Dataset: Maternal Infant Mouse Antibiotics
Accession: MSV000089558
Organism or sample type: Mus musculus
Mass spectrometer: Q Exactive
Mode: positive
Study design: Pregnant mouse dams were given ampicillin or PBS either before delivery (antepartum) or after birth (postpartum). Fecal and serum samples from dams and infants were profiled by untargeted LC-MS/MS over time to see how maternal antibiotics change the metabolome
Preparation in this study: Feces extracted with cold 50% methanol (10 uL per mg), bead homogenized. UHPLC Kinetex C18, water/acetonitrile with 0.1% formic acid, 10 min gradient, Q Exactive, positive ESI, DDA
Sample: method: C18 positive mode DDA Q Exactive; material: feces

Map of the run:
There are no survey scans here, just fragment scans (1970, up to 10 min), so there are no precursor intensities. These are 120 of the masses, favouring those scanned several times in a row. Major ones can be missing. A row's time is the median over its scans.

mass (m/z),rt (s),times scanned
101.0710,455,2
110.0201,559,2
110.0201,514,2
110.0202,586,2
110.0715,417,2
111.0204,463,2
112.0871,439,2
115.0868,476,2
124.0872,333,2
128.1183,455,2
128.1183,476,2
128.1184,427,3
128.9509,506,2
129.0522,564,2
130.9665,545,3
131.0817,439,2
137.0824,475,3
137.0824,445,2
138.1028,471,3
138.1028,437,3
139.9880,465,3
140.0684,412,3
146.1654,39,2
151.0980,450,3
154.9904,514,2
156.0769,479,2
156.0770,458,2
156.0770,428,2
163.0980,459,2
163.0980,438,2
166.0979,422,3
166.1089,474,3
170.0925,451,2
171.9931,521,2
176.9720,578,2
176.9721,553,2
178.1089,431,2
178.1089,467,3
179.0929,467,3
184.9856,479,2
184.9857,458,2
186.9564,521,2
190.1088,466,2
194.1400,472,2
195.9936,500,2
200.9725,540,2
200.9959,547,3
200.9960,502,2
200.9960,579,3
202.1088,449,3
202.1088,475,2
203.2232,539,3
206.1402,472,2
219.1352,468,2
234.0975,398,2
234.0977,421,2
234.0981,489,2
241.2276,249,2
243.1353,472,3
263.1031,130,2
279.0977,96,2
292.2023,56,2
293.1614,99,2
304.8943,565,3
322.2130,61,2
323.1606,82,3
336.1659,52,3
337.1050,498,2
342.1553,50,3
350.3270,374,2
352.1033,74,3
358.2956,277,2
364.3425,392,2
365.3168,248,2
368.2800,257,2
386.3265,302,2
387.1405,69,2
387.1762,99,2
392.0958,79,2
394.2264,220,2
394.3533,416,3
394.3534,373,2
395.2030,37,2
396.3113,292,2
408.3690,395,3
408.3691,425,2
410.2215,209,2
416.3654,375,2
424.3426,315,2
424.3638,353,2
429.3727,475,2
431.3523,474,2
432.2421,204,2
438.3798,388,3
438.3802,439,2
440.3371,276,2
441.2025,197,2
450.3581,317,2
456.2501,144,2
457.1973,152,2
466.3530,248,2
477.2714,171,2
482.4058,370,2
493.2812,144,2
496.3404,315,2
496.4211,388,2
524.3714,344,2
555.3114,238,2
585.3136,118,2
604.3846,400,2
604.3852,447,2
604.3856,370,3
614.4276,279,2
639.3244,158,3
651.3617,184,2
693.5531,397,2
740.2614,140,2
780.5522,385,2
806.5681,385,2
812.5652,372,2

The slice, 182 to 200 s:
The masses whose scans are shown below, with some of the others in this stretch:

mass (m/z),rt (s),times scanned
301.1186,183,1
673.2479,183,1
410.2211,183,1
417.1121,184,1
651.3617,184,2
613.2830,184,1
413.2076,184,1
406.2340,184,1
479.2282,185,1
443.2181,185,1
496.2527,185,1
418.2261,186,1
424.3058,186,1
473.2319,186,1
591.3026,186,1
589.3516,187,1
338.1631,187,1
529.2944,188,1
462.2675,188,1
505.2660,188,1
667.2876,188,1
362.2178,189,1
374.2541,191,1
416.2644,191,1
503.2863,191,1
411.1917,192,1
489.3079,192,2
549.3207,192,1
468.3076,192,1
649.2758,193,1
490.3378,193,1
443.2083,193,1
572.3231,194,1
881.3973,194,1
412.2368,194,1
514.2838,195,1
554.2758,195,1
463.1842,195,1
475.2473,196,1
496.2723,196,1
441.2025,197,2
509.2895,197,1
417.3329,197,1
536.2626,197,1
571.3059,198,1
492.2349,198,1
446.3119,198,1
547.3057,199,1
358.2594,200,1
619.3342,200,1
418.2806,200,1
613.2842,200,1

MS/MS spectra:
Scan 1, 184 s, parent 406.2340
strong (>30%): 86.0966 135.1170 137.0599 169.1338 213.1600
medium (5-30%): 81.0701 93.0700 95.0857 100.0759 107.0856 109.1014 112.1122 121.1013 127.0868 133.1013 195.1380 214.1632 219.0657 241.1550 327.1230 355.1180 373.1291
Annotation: C21H32N3O5+; most likely C21H31N3O5 as [M+H]+. No structure assigned.
Peaks:
  m/z 81.0701 C6H9+
  m/z 86.0966 C5H12N+
  m/z 93.0700 C7H9+
  m/z 95.0857 C7H11+
  m/z 100.0759 C5H10NO+
  m/z 107.0856 C8H11+
  m/z 109.1014 C8H13+
  m/z 112.1122 C7H14N+
  m/z 121.1013 C9H13+
  m/z 127.0868 C6H11N2O+
  m/z 133.1013 C10H13+
  m/z 135.1170 C10H15+
  m/z 137.0599 C8H9O2+
  m/z 169.1338 C9H17N2O+
  m/z 195.1380 C12H19O2+
  m/z 213.1600 C11H21N2O2+
  m/z 219.0657 C12H11O4+
  m/z 241.1550 C12H21N2O3+

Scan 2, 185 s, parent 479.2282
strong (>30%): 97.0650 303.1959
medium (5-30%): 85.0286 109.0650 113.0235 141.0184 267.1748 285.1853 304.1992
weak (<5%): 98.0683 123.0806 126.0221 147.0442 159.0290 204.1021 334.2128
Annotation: C25H35O9+; most likely C25H34O9 as [M+H]+. No structure assigned. Likely class: Steroids and steroid derivatives.
Peaks:
  m/z 85.0286 C4H5O2+
  m/z 97.0650 C6H9O+
  m/z 109.0650 C7H9O+
  m/z 113.0235 C5H5O3+
  m/z 123.0806 C8H11O+
  m/z 141.0184 C6H5O4+
  m/z 267.1748 C19H23O+
  m/z 285.1853 C19H25O2+
  m/z 303.1959 C19H27O3+
Possible structures for C25H34O9 [M+H]+ (probability):
  0.07 4-Hadg, CC12CCC3C(CCC4=C(OC5OC(C(=O)O)C(O)C(O)C5O)C(=O)CCC43C)C1CCC2=O
  0.03 CC12CCC(=O)C=C1CCC1C2CCC2(C)C(OC3OC(C(=O)O)C(O)C(O)C3O)C(=O)CC12 (in silico)
  0.90 something else

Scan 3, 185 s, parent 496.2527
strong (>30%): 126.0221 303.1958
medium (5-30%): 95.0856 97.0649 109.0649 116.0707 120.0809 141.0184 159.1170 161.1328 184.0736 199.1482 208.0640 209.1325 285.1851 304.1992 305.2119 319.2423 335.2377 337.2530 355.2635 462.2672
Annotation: Candidate ion formulas, none certain: C29H38NO4S+ 0.69. If right, neutral C29H37NO4S, [M+H]+. Under C29H38NO4S+: peaks explained: 355.2635 C24H35O2+, 337.2530 C24H33O+, 335.2377 C24H31O+, 319.2423 C24H31+, 305.2119 C19H29O3+, 303.1958 C19H27O3+, 285.1851 C19H25O2+, 209.1325 C16H17+, 208.0640 C7H14NO4S+, 199.1482 C15H19+, 161.1328 C12H17+, 159.1170 C12H15+, 141.0184 C6H5O4+, 126.0221 C2H8NO3S+, 120.0809 C8H10N+, 116.0707 C5H10NO2+, 109.0649 C7H9O+, 97.0649 C6H9O+, 95.0856 C7H11+.

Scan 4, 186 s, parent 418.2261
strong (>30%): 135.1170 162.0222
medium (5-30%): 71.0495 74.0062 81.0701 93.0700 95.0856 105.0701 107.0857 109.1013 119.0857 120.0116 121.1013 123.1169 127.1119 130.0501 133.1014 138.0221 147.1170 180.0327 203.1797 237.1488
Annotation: C20H36NO6S+; most likely C20H35NO6S as [M+H]+. No structure assigned.
Peaks:
  m/z 71.0495 C4H7O+
  m/z 74.0062 C2H4NS+
  m/z 81.0701 C6H9+
  m/z 93.0700 C7H9+
  m/z 95.0856 C7H11+
  m/z 105.0701 C8H9+
  m/z 107.0857 C8H11+
  m/z 109.1013 C8H13+
  m/z 119.0857 C9H11+
  m/z 120.0116 C3H6NO2S+
  m/z 121.1013 C9H13+
  m/z 123.1169 C9H15+
  m/z 127.1119 C8H15O+
  m/z 130.0501 C5H8NO3+
  m/z 133.1014 C10H13+
  m/z 135.1170 C10H15+
  m/z 138.0221 C3H8NO3S+
  m/z 147.1170 C11H15+
  m/z 162.0222 C5H8NO3S+
  m/z 180.0327 C5H10NO4S+
  m/z 203.1797 C15H23+
  m/z 237.1488 C14H21O3+
Possible structures for C20H35NO6S [M+H]+ (probability):
  0.15 CC(=O)NC(CS(=O)CC=C(C)CCC=C(C)CCC(O)C(C)(C)O)C(=O)O (in silico)
  0.85 something else

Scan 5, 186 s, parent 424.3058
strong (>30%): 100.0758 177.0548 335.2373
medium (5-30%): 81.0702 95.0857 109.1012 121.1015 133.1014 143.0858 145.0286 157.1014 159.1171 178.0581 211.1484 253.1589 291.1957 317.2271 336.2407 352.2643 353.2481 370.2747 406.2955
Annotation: Ion formula C24H42NO5+; adduct and structure open. Likely class: Steroids and steroid derivatives.
Peaks:
  m/z 81.0702 C6H9+
  m/z 95.0857 C7H11+
  m/z 100.0758 C5H10NO+
  m/z 109.1012 C8H13+
  m/z 121.1015 C9H13+
  m/z 133.1014 C10H13+
  m/z 143.0858 C11H11+
  m/z 145.0286 C9H5O2+
  m/z 157.1014 C12H13+
  m/z 159.1171 C12H15+
  m/z 177.0548 C10H9O3+
  m/z 211.1484 C16H19+
  m/z 291.1957 C18H27O3+
  m/z 335.2373 C24H31O+
  m/z 352.2643 C24H34NO+
  m/z 353.2481 C24H33O2+
  m/z 370.2747 C24H36NO2+ (3 H2O lost)
  m/z 406.2955 C24H40NO4+ (H2O lost)
Possible structures (probability):
  0.07 7-Ketodeoxycholic acid, CC(CCC(=O)O)C1CCC2C3C(=O)CC4CC(O)CCC4(C)C3CC(O)C12C as [M+NH4]+
  0.06 CC(CCC(N)=O)C1CCC2C3C(O)C(O)C4CC(O)CCC4(C)C3CC(O)C12C as [M+H]+ (in silico)
  0.04 CC(CCC(=O)O)C1CCC2C3C(CC(O)C12C)C1(C)CCC(O)CC1CC3(N)O as [M+H]+
  0.83 something else

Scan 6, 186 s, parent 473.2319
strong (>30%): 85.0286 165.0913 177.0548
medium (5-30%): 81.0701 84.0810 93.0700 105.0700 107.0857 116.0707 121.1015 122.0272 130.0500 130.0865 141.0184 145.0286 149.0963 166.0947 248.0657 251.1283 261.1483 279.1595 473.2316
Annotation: Ion formula probably C22H37N2O7S+. This scan alone may not settle the call.
Peaks:
  m/z 81.0701 C6H9+
  m/z 84.0810 C5H10N+
  m/z 85.0286 C4H5O2+
  m/z 93.0700 C7H9+
  m/z 105.0700 C8H9+
  m/z 107.0857 C8H11+
  m/z 116.0707 C5H10NO2+
  m/z 121.1015 C9H13+
  m/z 122.0272 C3H8NO2S+
  m/z 130.0500 C5H8NO3+
  m/z 130.0865 C6H12NO2+
  m/z 141.0184 C6H5O4+
  m/z 145.0286 C9H5O2+
  m/z 149.0963 C10H13O+
  m/z 165.0913 C10H13O2+
  m/z 177.0548 C10H9O3+
  m/z 248.0657 C17H12S+•
  m/z 251.1283 C14H19O4+
  m/z 261.1483 C16H21O3+
  m/z 279.1595 C16H23O4+
  m/z 473.2316 C22H37N2O7S+ (precursor)

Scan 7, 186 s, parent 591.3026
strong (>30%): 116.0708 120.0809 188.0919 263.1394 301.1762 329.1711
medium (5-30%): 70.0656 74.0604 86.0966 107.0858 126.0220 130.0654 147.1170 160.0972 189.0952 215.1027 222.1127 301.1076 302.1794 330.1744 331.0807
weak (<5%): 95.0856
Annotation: C29H43N4O9+; most likely C29H42N4O9 as [M+H]+. No structure assigned. Likely class: Carboxylic acids and derivatives.
Peaks:
  m/z 70.0656 C4H8N+
  m/z 74.0604 C3H8NO+
  m/z 86.0966 C5H12N+
  m/z 95.0856 C7H11+
  m/z 107.0858 C8H11+
  m/z 116.0708 C5H10NO2+
  m/z 120.0809 C8H10N+
  m/z 130.0654 C9H8N+
  m/z 147.1170 C11H15+
  m/z 160.0972 C7H14NO3+
  m/z 188.0919 C8H14NO4+
  m/z 215.1027 C9H15N2O4+
  m/z 222.1127 C12H16NO3+
  m/z 263.1394 C14H19N2O3+
  m/z 301.1076 C17H17O5+
  m/z 301.1762 C14H25N2O5+
  m/z 329.1711 C15H25N2O6+

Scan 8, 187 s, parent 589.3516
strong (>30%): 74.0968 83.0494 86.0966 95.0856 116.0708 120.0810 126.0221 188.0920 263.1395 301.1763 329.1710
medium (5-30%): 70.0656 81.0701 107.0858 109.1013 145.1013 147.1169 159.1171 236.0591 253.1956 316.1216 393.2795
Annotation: By mass alone: 159.1171 C12H15+, 147.1169 C11H15+, 145.1013 C11H13+, 120.0810 C8H10N+, 116.0708 C5H10NO2+, 109.1013 C8H13+, 107.0858 C8H11+, 95.0856 C7H11+, 86.0966 C5H12N+, 83.0494 C5H7O+, 81.0701 C6H9+, 74.0968 C4H12N+, 70.0656 C4H8N+. Possible markers: 120.0810 (phenylalanine immonium), 86.0966 (leucine or isoleucine immonium), 70.0656 (proline immonium).

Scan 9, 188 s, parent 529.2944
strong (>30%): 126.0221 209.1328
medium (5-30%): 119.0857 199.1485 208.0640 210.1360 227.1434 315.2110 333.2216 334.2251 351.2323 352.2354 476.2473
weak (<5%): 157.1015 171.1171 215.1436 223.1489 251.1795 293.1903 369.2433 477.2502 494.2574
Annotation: C26H45N2O7S+; most likely C26H41NO7S as [M+NH4]+. No structure assigned.
Peaks:
  m/z 119.0857 C9H11+
  m/z 126.0221 C2H8NO3S+
  m/z 199.1485 C15H19+
  m/z 208.0640 C7H14NO4S+
  m/z 227.1434 C16H19O+
  m/z 476.2473 C26H38NO5S+ (2 H2O + NH3 lost)
  m/z 494.2574 C26H40NO6S+ (H2O + NH3 lost)

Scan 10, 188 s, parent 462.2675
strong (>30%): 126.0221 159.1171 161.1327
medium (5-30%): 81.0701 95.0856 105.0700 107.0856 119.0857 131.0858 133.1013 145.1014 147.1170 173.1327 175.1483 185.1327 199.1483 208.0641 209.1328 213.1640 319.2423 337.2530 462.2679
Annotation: Ion formula probably C26H40NO4S+.
Peaks:
  m/z 81.0701 C6H9+
  m/z 95.0856 C7H11+
  m/z 105.0700 C8H9+
  m/z 107.0856 C8H11+
  m/z 119.0857 C9H11+
  m/z 126.0221 C2H8NO3S+
  m/z 131.0858 C10H11+
  m/z 133.1013 C10H13+
  m/z 145.1014 C11H13+
  m/z 147.1170 C11H15+
  m/z 159.1171 C12H15+
  m/z 161.1327 C12H17+
  m/z 173.1327 C13H17+
  m/z 175.1483 C13H19+
  m/z 185.1327 C14H17+
  m/z 199.1483 C15H19+
  m/z 208.0641 C7H14NO4S+
  m/z 209.1328 C16H17+
  m/z 213.1640 C16H21+
  m/z 319.2423 C24H31+
  m/z 337.2530 C24H33O+
  m/z 462.2679 C26H40NO4S+ (precursor)

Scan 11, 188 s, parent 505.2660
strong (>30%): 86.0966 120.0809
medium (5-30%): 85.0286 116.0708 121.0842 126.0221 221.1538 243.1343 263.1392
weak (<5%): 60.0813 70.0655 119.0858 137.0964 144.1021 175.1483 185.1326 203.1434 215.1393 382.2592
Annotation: Ion formula C25H37N4O7+; adduct and structure open. Likely class: Carboxylic acids and derivatives.
Peaks:
  m/z 60.0813 C3H10N+
  m/z 85.0286 C4H5O2+
  m/z 86.0966 C5H12N+
  m/z 116.0708 C5H10NO2+
  m/z 120.0809 C8H10N+
  m/z 144.1021 C7H14NO2+
  m/z 185.1326 C14H17+
  m/z 215.1393 C10H19N2O3+
  m/z 221.1538 C14H21O2+
  m/z 243.1343 C11H19N2O4+
  m/z 263.1392 C14H19N2O3+

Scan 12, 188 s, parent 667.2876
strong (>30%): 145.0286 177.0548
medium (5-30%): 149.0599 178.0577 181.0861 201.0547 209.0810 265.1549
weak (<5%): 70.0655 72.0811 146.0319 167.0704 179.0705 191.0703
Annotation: Ion formula probably C35H43N2O11+.
Peaks:
  m/z 145.0286 C9H5O2+
  m/z 149.0599 C9H9O2+
  m/z 177.0548 C10H9O3+
  m/z 181.0861 C10H13O3+
  m/z 201.0547 C12H9O3+
  m/z 209.0810 C11H13O4+
  m/z 265.1549 C14H21N2O3+

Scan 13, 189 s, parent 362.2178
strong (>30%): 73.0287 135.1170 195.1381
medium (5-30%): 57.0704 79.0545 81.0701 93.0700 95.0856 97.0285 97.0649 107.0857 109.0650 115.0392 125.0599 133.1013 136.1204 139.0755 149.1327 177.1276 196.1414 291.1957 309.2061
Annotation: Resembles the [M+NH4]+ spectrum of 2-[2-[(Z)-pent-2-enyl]-3-[3,4,5-trihydroxy-6-(hydroxymethyl)oxan-2-yl]oxycyclopentyl]acetic acid (CCC=CCC1C(CC(=O)O)CCC1OC1OC(CO)C(O)C(O)C1O, m/z 392.2279); the precursor differs by -CH2O. 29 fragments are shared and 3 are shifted. Formula C17H28O7, [M+NH4]+. The scaffold is a hypothesis.
Peaks:
  m/z 57.0704 C4H9+
  m/z 79.0545 C6H7+
  m/z 81.0701 C6H9+
  m/z 93.0700 C7H9+
  m/z 95.0856 C7H11+
  m/z 97.0285 C5H5O2+
  m/z 97.0649 C6H9O+
  m/z 107.0857 C8H11+
  m/z 109.0650 C7H9O+
  m/z 115.0392 C5H7O3+
  m/z 125.0599 C7H9O2+
  m/z 133.1013 C10H13+
  m/z 135.1170 C10H15+
  m/z 139.0755 C8H11O2+
  m/z 149.1327 C11H17+
  m/z 177.1276 C12H17O+
  m/z 195.1381 C12H19O2+

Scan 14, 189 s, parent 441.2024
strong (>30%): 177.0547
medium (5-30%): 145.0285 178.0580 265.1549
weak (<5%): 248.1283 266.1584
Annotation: [M+H]+, C24H28N2O6, COc1cc(C=CC(=O)NCCCCNC(=O)C=Cc2ccc(O)c(OC)c2)ccc1O, Diferuloyl putrescine [level 2] Isomers are not excluded.
Peaks:
  m/z 145.0285 C9H5O2+
  m/z 177.0547 C10H9O3+ feruloyl acylium
  m/z 248.1283 C14H18NO3+
  m/z 265.1549 C14H21N2O3+

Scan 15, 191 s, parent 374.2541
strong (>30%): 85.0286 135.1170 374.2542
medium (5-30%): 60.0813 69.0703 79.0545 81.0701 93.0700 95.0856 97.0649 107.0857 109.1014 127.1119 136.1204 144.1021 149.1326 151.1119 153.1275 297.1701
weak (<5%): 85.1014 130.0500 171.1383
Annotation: Fragments are those of a acylcarnitine. Mass fits CAR 12:1;O2, C19H35NO6, as [M+H]+. The places of the oxygens and of any double bond are not determined.
Peaks:
  m/z 60.0813 C3H10N+
  m/z 69.0703 C5H9+
  m/z 79.0545 C6H7+
  m/z 81.0701 C6H9+
  m/z 85.0286 C4H5O2+
  m/z 85.1014 C6H13+
  m/z 93.0700 C7H9+
  m/z 95.0856 C7H11+
  m/z 97.0649 C6H9O+
  m/z 107.0857 C8H11+
  m/z 109.1014 C8H13+
  m/z 127.1119 C8H15O+
  m/z 130.0500 C5H8NO3+
  m/z 135.1170 C10H15+
  m/z 144.1021 C7H14NO2+
  m/z 149.1326 C11H17+
  m/z 151.1119 C10H15O+
  m/z 153.1275 C10H17O+
  m/z 171.1383 C10H19O2+
  m/z 297.1701 C16H25O5+
  m/z 374.2542 C19H36NO6+ (precursor)

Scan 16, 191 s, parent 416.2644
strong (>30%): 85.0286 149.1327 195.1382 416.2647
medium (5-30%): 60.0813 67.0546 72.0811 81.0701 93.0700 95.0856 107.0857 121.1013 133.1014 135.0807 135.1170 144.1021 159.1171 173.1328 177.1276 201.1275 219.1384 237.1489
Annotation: C21H38NO7+; most likely C21H37NO7 as [M+H]+. No structure assigned. Likely class: Fatty Acyls.
Peaks:
  m/z 60.0813 C3H10N+
  m/z 67.0546 C5H7+
  m/z 72.0811 C4H10N+
  m/z 81.0701 C6H9+
  m/z 85.0286 C4H5O2+
  m/z 93.0700 C7H9+
  m/z 95.0856 C7H11+
  m/z 107.0857 C8H11+
  m/z 121.1013 C9H13+
  m/z 133.1014 C10H13+
  m/z 135.0807 C9H11O+
  m/z 135.1170 C10H15+
  m/z 144.1021 C7H14NO2+
  m/z 149.1327 C11H17+
  m/z 159.1171 C12H15+
  m/z 173.1328 C13H17+
  m/z 177.1276 C12H17O+
  m/z 195.1382 C12H19O2+
  m/z 201.1275 C14H17O+
  m/z 219.1384 C14H19O2+
  m/z 237.1489 C14H21O3+
  m/z 416.2647 C21H38NO7+ (precursor)

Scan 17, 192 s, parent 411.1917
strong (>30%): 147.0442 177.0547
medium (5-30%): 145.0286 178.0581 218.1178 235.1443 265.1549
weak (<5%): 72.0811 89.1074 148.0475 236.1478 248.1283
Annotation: [M+H]+ of C23H26N2O5, probably COc1cc(C=CC(=O)NCCCCNC(=O)C=Cc2ccc(O)cc2)ccc1O. Likely class: Cinnamic acids and derivatives.
Peaks:
  m/z 145.0286 C9H5O2+
  m/z 147.0442 C9H7O2+ coumaroyl acylium
  m/z 177.0547 C10H9O3+ feruloyl acylium
  m/z 218.1178 C13H16NO2+
  m/z 235.1443 C13H19N2O2+
  m/z 265.1549 C14H21N2O3+
Possible structures for C23H26N2O5 [M+H]+ (probability):
  0.72 COc1cc(C=CC(=O)NCCCCNC(=O)C=Cc2ccc(O)cc2)ccc1O
  0.04 Coumaroyl feruloylputrescine, COc1cc(C=CC(=O)N(CCCCN)C(=O)C=Cc2ccc(O)cc2)ccc1O
  0.24 something else

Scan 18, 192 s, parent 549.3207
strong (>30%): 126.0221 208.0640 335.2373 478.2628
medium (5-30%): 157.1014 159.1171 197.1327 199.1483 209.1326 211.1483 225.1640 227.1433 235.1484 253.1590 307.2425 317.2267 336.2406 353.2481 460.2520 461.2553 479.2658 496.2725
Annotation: Ion formula probably C26H49N2O8S+. Likely class: Steroids and steroid derivatives. This scan alone may not settle the call.
Peaks:
  m/z 126.0221 C2H8NO3S+
  m/z 157.1014 C12H13+
  m/z 159.1171 C12H15+
  m/z 197.1327 C15H17+
  m/z 199.1483 C15H19+
  m/z 208.0640 C7H14NO4S+
  m/z 211.1483 C16H19+
  m/z 225.1640 C17H21+
  m/z 227.1433 C16H19O+
  m/z 317.2267 C16H33N2O2S+
  m/z 460.2520 C26H38NO4S+
  m/z 478.2628 C26H40NO5S+
  m/z 496.2725 C26H42NO6S+ (2 H2O + NH3 lost)

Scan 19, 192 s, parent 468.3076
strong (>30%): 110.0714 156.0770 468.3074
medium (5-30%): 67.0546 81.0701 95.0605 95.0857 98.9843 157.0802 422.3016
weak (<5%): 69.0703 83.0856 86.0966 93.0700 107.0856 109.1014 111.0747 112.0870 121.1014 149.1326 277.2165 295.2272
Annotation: C24H42N3O6+; most likely C24H41N3O6 as [M+H]+. No structure assigned.
Peaks:
  m/z 67.0546 C5H7+
  m/z 69.0703 C5H9+
  m/z 81.0701 C6H9+
  m/z 86.0966 C5H12N+
  m/z 93.0700 C7H9+
  m/z 95.0605 C5H7N2+
  m/z 95.0857 C7H11+
  m/z 107.0856 C8H11+
  m/z 109.1014 C8H13+
  m/z 110.0714 C5H8N3+
  m/z 112.0870 C5H10N3+
  m/z 121.1014 C9H13+
  m/z 156.0770 C6H10N3O2+
  m/z 277.2165 C18H29O2+
  m/z 422.3016 C23H40N3O4+ (CH2O2 lost)
  m/z 468.3074 C24H42N3O6+ (precursor)

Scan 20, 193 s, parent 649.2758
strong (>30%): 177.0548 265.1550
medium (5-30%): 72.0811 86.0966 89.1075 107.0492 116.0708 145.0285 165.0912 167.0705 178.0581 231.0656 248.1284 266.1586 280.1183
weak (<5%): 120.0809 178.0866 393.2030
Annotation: C35H41N2O10+; most likely C35H40N2O10 as [M+H]+. No structure assigned.
Peaks:
  m/z 72.0811 C4H10N+
  m/z 86.0966 C5H12N+
  m/z 89.1075 C4H13N2+
  m/z 107.0492 C7H7O+
  m/z 116.0708 C5H10NO2+
  m/z 145.0285 C9H5O2+
  m/z 165.0912 C10H13O2+
  m/z 167.0705 C9H11O3+
  m/z 177.0548 C10H9O3+
  m/z 231.0656 C13H11O4+
  m/z 248.1284 C14H18NO3+
  m/z 265.1550 C14H21N2O3+
  m/z 280.1183 C14H18NO5+

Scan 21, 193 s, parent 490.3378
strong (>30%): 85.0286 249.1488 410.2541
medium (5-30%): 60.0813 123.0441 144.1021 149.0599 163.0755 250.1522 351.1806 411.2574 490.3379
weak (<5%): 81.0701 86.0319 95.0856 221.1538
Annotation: Tentatively the lipid CAR 18:1;O4 (C25H47NO8, [M+H]+).
Peaks:
  m/z 60.0813 C3H10N+
  m/z 85.0286 C4H5O2+
  m/z 123.0441 C7H7O2+
  m/z 144.1021 C7H14NO2+
  m/z 149.0599 C9H9O2+
  m/z 163.0755 C10H11O2+
  m/z 249.1488 C15H21O3+
  m/z 410.2541 C22H36NO6+
  m/z 490.3379 C25H48NO8+ (precursor)

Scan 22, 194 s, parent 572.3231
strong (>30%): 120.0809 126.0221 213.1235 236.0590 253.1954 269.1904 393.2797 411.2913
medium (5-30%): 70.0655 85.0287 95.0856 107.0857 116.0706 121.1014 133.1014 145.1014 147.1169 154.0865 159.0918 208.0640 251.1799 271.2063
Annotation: By mass alone: 159.0918 C10H11N2+, 154.0865 C8H12NO2+, 147.1169 C11H15+, 145.1014 C11H13+, 133.1014 C10H13+, 121.1014 C9H13+, 120.0809 C8H10N+, 116.0706 C5H10NO2+, 107.0857 C8H11+, 95.0856 C7H11+, 85.0287 C4H5O2+, 70.0655 C4H8N+. Possible markers: 159.0918 (tryptophan immonium), 120.0809 (phenylalanine immonium), 70.0655 (proline immonium).

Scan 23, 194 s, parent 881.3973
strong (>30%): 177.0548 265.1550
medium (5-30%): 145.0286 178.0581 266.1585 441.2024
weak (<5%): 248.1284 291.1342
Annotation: Appears at about the same time as scan 14, and the two masses fit one molecule, C24H28N2O6, as [M+H]+ there and [2M+H]+ here. So this ion is probably C48H57N4O12+.
Peaks:
  m/z 145.0286 C9H5O2+
  m/z 177.0548 C10H9O3+
  m/z 248.1284 C14H18NO3+
  m/z 265.1550 C14H21N2O3+
  m/z 441.2024 C24H29N2O6+

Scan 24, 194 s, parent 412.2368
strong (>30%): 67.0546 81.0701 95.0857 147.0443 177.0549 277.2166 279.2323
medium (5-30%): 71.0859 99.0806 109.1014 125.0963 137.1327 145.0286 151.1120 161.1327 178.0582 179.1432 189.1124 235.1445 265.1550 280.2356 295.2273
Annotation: C18H38NO7S+; most likely C18H34O7S as [M+NH4]+. No structure assigned.
Peaks:
  m/z 67.0546 C5H7+
  m/z 71.0859 C5H11+
  m/z 81.0701 C6H9+
  m/z 95.0857 C7H11+
  m/z 99.0806 C6H11O+
  m/z 109.1014 C8H13+
  m/z 125.0963 C8H13O+
  m/z 137.1327 C10H17+
  m/z 145.0286 C9H5O2+
  m/z 147.0443 C9H7O2+
  m/z 151.1120 C10H15O+
  m/z 161.1327 C12H17+
  m/z 177.0549 C10H9O3+
  m/z 179.1432 C12H19O+
  m/z 189.1124 C9H17O4+

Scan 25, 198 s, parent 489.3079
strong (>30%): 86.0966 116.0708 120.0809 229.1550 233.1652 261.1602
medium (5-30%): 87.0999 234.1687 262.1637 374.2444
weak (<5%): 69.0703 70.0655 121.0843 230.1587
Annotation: C26H41N4O5+; most likely C26H40N4O5 as [M+H]+. No structure assigned. Likely class: Polypeptides.
Peaks:
  m/z 69.0703 C5H9+
  m/z 70.0655 C4H8N+
  m/z 86.0966 C5H12N+
  m/z 116.0708 C5H10NO2+
  m/z 120.0809 C8H10N+
  m/z 229.1550 C11H21N2O3+
  m/z 233.1652 C14H21N2O+
  m/z 261.1602 C15H21N2O2+
  m/z 374.2444 C21H32N3O3+
Possible structures for C26H40N4O5 [M+H]+ (probability):
  0.09 CCC(C)C(N)C(=O)NC(Cc1ccccc1)C(=O)NC(C(=O)N1CCCC1C(=O)O)C(C)CC (in silico)
  0.03 CCC(C)C(N)C(=O)NC(Cc1ccccc1)C(=O)NC(CC(C)C)C(=O)N1CCCC1C(=O)O (in silico)
  0.03 CCC(C)C(NC(=O)C(Cc1ccccc1)NC(=O)C(N)CC(C)C)C(=O)N1CCCC1C(=O)O (in silico)
  0.85 something else

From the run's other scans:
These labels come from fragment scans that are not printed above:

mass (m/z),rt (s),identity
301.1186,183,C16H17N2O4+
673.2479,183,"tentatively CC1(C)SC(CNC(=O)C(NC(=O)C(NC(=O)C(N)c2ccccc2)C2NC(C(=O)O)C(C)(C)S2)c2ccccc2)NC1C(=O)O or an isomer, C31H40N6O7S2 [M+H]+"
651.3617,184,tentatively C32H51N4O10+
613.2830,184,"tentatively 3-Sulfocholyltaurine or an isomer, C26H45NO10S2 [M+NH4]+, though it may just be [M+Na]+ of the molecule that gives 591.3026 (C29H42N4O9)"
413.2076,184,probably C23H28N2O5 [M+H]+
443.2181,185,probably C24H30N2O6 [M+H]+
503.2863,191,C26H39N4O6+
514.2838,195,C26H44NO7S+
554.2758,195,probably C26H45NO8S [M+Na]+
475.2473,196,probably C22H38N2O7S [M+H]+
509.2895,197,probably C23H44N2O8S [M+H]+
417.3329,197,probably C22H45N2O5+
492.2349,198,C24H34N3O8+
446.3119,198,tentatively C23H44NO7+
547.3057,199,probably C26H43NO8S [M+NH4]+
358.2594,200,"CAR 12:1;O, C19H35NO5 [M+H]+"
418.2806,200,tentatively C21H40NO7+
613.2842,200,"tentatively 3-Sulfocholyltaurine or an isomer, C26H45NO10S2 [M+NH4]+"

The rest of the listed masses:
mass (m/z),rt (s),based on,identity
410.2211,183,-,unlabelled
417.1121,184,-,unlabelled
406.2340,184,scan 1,probably C21H31N3O5 [M+H]+
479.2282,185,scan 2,probably C25H34O9 [M+H]+
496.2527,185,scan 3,unlabelled
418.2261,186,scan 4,probably C20H35NO6S [M+H]+
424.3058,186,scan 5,C24H42NO5+
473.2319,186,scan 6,tentatively C22H37N2O7S+
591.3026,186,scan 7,probably C29H42N4O9 [M+H]+
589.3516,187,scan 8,unlabelled
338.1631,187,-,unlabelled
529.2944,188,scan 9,probably C26H41NO7S [M+NH4]+
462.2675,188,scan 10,tentatively C26H40NO4S+
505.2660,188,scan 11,C25H37N4O7+
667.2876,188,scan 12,tentatively C35H43N2O11+
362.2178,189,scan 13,probably C17H28O7 [M+NH4]+
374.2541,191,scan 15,"CAR 12:1;O2, C19H35NO6 [M+H]+"
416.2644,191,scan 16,probably C21H37NO7 [M+H]+
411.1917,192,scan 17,"likely COc1cc(C=CC(=O)NCCCCNC(=O)C=Cc2ccc(O)cc2)ccc1O, C23H26N2O5 [M+H]+"
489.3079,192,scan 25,probably C26H40N4O5 [M+H]+
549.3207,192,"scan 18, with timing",probably [M+NH4]+ of the molecule that gives 554.2758 (C26H45NO8S)
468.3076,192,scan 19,probably C24H41N3O6 [M+H]+
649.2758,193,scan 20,probably C35H40N2O10 [M+H]+
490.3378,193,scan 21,"tentatively CAR 18:1;O4, C25H47NO8 [M+H]+"
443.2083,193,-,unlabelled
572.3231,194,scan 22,unlabelled
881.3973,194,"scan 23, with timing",probably [2M+H]+ of the molecule that gives 441.2025 (putatively Diferuloyl putrescine)
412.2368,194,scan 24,probably C18H34O7S [M+NH4]+
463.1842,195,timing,probably [M+Na]+ of the molecule that gives 441.2025 (putatively Diferuloyl putrescine)
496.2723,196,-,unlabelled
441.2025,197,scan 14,"putatively Diferuloyl putrescine, C24H28N2O6 [M+H]+"
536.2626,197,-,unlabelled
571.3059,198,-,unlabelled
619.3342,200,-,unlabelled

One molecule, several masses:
- At 195 s, 2 masses probably come from one molecule, C26H45NO8S: 554.2758 [M+Na]+ and 549.3207 [M+NH4]+.
- At 197 s, 3 masses probably come from one molecule, putatively Diferuloyl putrescine (C24H28N2O6): 441.2025 [M+H]+, 463.1842 [M+Na]+ and 881.3973 [2M+H]+.